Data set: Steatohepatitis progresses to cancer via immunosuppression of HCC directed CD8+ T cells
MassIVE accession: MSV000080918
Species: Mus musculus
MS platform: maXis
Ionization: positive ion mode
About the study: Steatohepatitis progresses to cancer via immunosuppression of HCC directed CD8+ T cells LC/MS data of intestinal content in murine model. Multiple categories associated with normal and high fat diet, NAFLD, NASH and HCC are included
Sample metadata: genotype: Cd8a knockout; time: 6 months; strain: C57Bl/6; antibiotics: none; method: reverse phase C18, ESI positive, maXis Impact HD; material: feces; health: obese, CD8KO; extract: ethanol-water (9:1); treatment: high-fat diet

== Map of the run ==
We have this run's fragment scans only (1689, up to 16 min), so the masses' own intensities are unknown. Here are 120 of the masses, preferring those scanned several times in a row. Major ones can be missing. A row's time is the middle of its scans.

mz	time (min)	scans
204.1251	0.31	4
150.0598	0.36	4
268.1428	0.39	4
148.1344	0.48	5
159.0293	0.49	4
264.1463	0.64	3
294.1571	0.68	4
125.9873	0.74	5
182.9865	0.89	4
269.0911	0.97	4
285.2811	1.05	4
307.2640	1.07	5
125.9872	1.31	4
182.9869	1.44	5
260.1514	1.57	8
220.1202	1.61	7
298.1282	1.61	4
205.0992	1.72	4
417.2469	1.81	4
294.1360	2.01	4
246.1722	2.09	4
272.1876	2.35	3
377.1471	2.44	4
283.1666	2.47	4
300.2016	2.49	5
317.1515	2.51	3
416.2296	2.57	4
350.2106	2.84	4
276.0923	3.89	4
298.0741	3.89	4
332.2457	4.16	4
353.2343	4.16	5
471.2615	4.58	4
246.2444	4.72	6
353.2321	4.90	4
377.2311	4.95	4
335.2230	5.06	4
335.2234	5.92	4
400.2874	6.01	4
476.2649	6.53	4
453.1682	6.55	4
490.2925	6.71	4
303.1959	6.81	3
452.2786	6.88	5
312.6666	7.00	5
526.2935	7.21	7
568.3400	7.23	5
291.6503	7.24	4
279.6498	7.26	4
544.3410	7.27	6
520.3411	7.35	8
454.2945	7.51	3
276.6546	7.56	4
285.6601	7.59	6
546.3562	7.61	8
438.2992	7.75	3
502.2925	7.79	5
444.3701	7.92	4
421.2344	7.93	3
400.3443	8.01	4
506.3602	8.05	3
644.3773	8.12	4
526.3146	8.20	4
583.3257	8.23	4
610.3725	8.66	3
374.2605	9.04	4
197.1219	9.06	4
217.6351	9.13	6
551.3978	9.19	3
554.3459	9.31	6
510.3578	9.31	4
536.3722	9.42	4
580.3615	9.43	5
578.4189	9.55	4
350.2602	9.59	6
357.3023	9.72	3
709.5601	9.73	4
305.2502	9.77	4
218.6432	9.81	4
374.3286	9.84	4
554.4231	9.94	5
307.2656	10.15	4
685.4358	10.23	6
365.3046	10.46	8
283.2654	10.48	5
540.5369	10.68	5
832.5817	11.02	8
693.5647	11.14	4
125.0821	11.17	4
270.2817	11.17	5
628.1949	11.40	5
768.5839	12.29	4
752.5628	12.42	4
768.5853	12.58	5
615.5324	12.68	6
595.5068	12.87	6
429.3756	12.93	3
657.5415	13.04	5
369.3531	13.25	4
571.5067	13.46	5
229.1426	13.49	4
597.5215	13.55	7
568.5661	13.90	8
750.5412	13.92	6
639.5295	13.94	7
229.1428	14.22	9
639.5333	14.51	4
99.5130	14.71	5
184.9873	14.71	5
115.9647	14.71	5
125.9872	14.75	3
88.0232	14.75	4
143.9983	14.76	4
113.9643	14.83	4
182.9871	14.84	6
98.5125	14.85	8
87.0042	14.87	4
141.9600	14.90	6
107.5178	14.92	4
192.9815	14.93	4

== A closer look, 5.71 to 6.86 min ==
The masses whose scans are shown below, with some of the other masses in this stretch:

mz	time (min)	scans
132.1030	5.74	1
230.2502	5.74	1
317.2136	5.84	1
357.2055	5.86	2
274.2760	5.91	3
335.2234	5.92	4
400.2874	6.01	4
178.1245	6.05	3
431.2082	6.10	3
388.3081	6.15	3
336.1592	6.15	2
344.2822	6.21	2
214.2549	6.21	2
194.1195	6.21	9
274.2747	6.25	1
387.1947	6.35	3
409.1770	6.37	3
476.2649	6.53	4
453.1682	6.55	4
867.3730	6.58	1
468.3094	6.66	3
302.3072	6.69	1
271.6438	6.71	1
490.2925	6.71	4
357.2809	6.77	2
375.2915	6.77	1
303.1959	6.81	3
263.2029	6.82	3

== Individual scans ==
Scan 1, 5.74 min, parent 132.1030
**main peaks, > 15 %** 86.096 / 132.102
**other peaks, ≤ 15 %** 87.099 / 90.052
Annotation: Ion C6H14NO2+, likely [M+H]+ of C6H13NO2; structure open.
Possible structures for C6H13NO2 [M+H]+ (probability):
- 0.07 2-(propylamino)propanoic acid, CCCNC(C)C(=O)O
- 0.07 Leucine, CC(C)CC(N)C(=O)O
- 0.86 not listed
Peaks:
- 86.096 C5H12N+ (loss of CH2O2)
- 132.102 C6H14NO2+ (precursor)

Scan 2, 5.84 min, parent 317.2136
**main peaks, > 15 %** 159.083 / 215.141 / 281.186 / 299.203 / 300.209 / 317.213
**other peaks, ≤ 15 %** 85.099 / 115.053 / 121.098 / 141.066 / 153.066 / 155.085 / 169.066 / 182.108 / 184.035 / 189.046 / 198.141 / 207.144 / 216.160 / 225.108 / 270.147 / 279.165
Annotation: Best ion formula, uncertain: C20H29O3+.
Possible structures for C20H28O3 [M+H]+ (probability):
- 0.34 Gestronol, CC(=O)C1(O)CCC2C3CCC4=CC(=O)CCC4C3CCC21C
- 0.66 not listed
Peaks:
- 115.053 C9H7+
- 155.085 C12H11+
- 159.083 C11H11O+
- 169.066 C12H9O+
- 299.203 C20H27O2+ (loss of H2O)
- 317.213 C20H29O3+ (precursor)

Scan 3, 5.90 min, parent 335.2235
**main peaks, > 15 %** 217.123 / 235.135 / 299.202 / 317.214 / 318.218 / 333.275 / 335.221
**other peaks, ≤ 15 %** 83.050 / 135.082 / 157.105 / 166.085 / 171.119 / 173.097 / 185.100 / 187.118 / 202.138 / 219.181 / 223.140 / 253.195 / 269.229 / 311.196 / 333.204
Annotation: Ion formula C20H31O4+; adduct and structure open.
Peaks:
- 83.050 C5H7O+
- 135.082 C9H11O+
- 171.119 C13H15+
- 173.097 C12H13O+
- 217.123 C14H17O2+
- 235.135 C14H19O3+
- 253.195 C19H25+
- 299.202 C20H27O2+ (loss of 2 H2O)
- 317.214 C20H29O3+ (loss of H2O)
- 335.221 C20H31O4+ (precursor)

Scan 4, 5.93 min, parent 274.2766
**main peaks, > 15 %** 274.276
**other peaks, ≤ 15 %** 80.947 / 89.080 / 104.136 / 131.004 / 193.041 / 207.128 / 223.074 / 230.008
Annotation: Best ion formula, uncertain: C16H36NO2+. This scan alone may not settle the call.

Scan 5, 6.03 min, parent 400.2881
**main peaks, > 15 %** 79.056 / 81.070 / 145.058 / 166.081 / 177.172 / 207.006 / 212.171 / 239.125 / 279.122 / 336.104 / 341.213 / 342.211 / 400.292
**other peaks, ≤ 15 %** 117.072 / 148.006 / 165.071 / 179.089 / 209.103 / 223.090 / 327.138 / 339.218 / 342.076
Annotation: Precursor loses C3H9N to 341.213. By mass alone: 79.056 C6H7+. Formula: undetermined. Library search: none.

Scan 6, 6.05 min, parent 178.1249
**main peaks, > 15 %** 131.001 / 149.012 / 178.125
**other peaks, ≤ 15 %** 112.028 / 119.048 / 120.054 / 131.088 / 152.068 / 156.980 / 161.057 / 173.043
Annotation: Best ion formula, uncertain: C11H16NO+. This scan alone may not settle the call.

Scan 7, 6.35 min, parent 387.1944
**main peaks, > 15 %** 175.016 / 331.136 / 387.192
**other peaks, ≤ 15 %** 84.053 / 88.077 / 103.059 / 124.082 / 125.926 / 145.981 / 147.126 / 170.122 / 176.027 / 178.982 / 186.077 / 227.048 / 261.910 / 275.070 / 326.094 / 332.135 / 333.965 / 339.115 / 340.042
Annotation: Ion C21H27N2O5+, likely [M+H]+ of C21H26N2O5; structure open.

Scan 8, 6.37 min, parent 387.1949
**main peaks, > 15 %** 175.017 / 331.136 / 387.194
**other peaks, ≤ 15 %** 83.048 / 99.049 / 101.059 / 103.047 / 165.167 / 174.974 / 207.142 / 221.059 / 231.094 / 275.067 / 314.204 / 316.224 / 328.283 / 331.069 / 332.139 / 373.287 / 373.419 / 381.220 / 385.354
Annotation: Ion C21H27N2O5+, likely [M+H]+ of C21H26N2O5; structure open.

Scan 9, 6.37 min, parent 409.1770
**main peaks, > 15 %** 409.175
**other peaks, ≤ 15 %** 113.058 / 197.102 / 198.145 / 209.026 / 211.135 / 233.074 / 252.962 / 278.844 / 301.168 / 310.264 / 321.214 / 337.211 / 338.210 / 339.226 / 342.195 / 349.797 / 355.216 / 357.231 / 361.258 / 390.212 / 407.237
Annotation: Comes out with scan 7, and the two masses fit one molecule, C21H26N2O5, as [M+H]+ there and [M+Na]+ here. That would make the ion C21H26N2NaO5+.

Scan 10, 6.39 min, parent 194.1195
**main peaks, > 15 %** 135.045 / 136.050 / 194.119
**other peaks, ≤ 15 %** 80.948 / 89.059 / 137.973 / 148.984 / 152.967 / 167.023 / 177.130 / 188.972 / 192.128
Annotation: Best ion formula, uncertain: C11H16NO2+. This scan alone may not settle the call.

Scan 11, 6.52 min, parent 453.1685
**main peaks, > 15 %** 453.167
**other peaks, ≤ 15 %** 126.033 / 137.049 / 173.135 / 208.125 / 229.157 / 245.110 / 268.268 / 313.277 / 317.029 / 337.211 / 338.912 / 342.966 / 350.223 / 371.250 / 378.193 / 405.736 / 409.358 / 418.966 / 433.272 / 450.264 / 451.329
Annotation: Best ion formula, uncertain: C24H30KO6+. This ion alone may not settle the call.

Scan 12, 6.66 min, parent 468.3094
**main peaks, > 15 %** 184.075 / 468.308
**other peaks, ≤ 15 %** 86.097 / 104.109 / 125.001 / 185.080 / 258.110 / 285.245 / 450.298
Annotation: [M+H]+ of LPC 14:0, C22H46NO7P (rule-based lipid annotation).
Peaks:
- 86.097 C5H12N+
- 104.109 C5H14NO+
- 125.001 C2H6O4P+
- 258.110 C8H21NO6P+
- 285.245 C17H33O3+
- 450.298 C22H45NO6P+ (loss of H2O)
- 468.308 C22H47NO7P+ (precursor)

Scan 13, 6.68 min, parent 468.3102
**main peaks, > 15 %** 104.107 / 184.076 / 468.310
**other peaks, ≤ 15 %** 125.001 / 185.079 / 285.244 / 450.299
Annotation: LPC 14:0, C22H46NO7P, [M+H]+; lysophosphatidylcholine by its class-specific fragments.
Peaks:
- 104.107 C5H14NO+
- 125.001 C2H6O4P+
- 285.244 C17H33O3+
- 450.299 C22H45NO6P+ (loss of H2O)
- 468.310 C22H47NO7P+ (precursor)

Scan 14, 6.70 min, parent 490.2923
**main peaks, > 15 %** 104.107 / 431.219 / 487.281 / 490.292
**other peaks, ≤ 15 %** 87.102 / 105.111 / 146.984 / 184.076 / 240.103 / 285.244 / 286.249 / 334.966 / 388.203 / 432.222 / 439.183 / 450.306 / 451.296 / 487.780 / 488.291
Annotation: Comes out with scan 12, and the two masses fit one molecule, C22H46NO7P, as [M+H]+ there and [M+Na]+ here. Probably LPC 14:0, C22H46NO7P, as [M+Na]+.
Peaks:
- 104.107 C5H14NO+
- 285.244 C17H33O3+
- 431.219 C19H37NaO7P+ (loss of C3H9N)
- 490.292 C22H46NNaO7P+ (precursor)

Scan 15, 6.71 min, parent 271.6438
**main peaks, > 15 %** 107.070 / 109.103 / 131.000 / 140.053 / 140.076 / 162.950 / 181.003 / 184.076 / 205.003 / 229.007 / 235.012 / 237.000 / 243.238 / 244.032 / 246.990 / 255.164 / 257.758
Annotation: Formula: undetermined. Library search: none.

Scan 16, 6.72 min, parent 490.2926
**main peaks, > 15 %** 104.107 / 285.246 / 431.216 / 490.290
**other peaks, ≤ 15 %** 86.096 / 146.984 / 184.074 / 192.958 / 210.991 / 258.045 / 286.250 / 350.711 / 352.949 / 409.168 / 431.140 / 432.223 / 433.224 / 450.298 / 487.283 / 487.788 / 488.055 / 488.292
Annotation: Comes out with scan 12, and the two masses fit one molecule, C22H46NO7P, as [M+H]+ there and [M+Na]+ here. Probably LPC 14:0, C22H46NO7P, as [M+Na]+.
Peaks:
- 86.096 C5H12N+
- 104.107 C5H14NO+
- 285.246 C17H33O3+
- 431.216 C19H37NaO7P+ (loss of C3H9N)
- 490.290 C22H46NNaO7P+ (precursor)

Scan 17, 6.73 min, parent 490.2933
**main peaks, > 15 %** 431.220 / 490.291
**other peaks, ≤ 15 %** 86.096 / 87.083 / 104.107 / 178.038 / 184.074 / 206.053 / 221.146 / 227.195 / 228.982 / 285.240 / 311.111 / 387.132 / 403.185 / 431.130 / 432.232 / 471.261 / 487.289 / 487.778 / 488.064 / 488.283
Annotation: Elutes with scan 12, and the two masses fit one molecule, C22H46NO7P, as [M+H]+ there and [M+Na]+ here. Probably LPC 14:0, C22H46NO7P, as [M+Na]+.
Peaks:
- 86.096 C5H12N+
- 104.107 C5H14NO+
- 403.185 C17H33NaO7P+ (loss of C5H13N)
- 431.220 C19H37NaO7P+ (loss of C3H9N)
- 490.291 C22H46NNaO7P+ (precursor)

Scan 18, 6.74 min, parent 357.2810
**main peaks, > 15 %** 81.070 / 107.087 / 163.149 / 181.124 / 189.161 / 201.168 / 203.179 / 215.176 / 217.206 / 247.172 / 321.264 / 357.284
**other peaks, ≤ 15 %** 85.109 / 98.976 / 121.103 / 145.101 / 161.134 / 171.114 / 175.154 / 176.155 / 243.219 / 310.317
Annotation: Ion formula C24H37O2+; adduct and structure open.

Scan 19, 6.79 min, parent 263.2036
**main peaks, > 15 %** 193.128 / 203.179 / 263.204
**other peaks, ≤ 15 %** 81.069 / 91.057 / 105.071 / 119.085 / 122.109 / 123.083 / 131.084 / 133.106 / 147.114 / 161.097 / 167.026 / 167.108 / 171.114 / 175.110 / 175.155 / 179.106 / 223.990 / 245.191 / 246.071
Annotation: Best ion formula, uncertain: C17H27O2+.

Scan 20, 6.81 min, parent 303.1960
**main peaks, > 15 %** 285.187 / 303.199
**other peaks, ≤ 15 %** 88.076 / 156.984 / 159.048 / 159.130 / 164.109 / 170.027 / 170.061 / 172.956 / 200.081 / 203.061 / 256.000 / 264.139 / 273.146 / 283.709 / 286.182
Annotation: Precursor loses H2O to 285.187. By mass alone: 88.076 C4H10NO+. Formula: undetermined. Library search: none.

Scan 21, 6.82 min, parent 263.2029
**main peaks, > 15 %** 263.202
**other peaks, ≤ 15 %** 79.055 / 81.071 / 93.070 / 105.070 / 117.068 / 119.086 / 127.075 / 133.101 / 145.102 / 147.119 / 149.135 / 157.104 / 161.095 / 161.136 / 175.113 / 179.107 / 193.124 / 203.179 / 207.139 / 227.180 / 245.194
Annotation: A weak lead: FA 17:3;O, C17H28O3, [M+H-H2O]+.
Peaks:
- 79.055 C6H7+
- 81.071 C6H9+
- 93.070 C7H9+
- 105.070 C8H9+
- 119.086 C9H11+
- 127.075 C7H11O2+
- 133.101 C10H13+
- 145.102 C11H13+
- 147.119 C11H15+
- 175.113 C12H15O+ (loss of C5H12O)
- 179.107 C11H15O2+ (loss of C6H12)
- 193.124 C12H17O2+ (loss of C5H10)
- 203.179 C15H23+ (loss of C2H4O2)
- 207.139 C13H19O2+ (loss of C4H8)
- 227.180 C17H23+ (loss of 2 H2O)
- 245.194 C17H25O+ (loss of H2O)
- 263.202 C17H27O2+ (precursor)

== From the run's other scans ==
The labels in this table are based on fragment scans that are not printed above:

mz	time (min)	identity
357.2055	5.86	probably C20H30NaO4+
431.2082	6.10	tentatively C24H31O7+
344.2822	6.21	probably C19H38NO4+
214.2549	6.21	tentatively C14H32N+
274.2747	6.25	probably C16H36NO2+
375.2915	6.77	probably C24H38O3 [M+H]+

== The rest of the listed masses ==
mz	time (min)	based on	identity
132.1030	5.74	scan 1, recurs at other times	probably C6H13NO2 [M+H]+ (perhaps background, or a peak's tail)
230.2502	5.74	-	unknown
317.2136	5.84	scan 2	tentatively C20H29O3+
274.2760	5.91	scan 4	tentatively C16H36NO2+
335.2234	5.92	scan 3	C20H31O4+
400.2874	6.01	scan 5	unknown
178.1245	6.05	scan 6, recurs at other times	tentatively C11H16NO+ (perhaps background, or a peak's tail)
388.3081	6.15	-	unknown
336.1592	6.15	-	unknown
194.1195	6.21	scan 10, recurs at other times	tentatively C11H16NO2+ (perhaps background, or a peak's tail)
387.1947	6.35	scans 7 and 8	probably C21H26N2O5 [M+H]+
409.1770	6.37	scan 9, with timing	probably [M+Na]+ of the molecule that gives 387.1947 (C21H26N2O5)
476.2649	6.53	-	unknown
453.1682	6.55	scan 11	tentatively C24H30KO6+
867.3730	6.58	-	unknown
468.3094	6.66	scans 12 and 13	LPC 14:0, C22H46NO7P [M+H]+
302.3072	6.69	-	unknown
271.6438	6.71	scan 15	unknown
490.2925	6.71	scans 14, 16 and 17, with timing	probably [M+Na]+ of the molecule that gives 468.3094 (LPC 14:0)
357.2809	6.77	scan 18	probably C24H37O2+
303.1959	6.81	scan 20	unknown
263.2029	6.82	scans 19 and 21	tentatively FA 17:3;O, C17H28O3 [M+H-H2O]+

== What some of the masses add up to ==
- At 6.35 min, 2 masses probably come from one molecule, C21H26N2O5: 387.1947 [M+H]+ and 409.1770 [M+Na]+.
- At 6.66 min, 2 masses probably come from one molecule, LPC 14:0 (C22H46NO7P): 468.3094 [M+H]+ and 490.2925 [M+Na]+.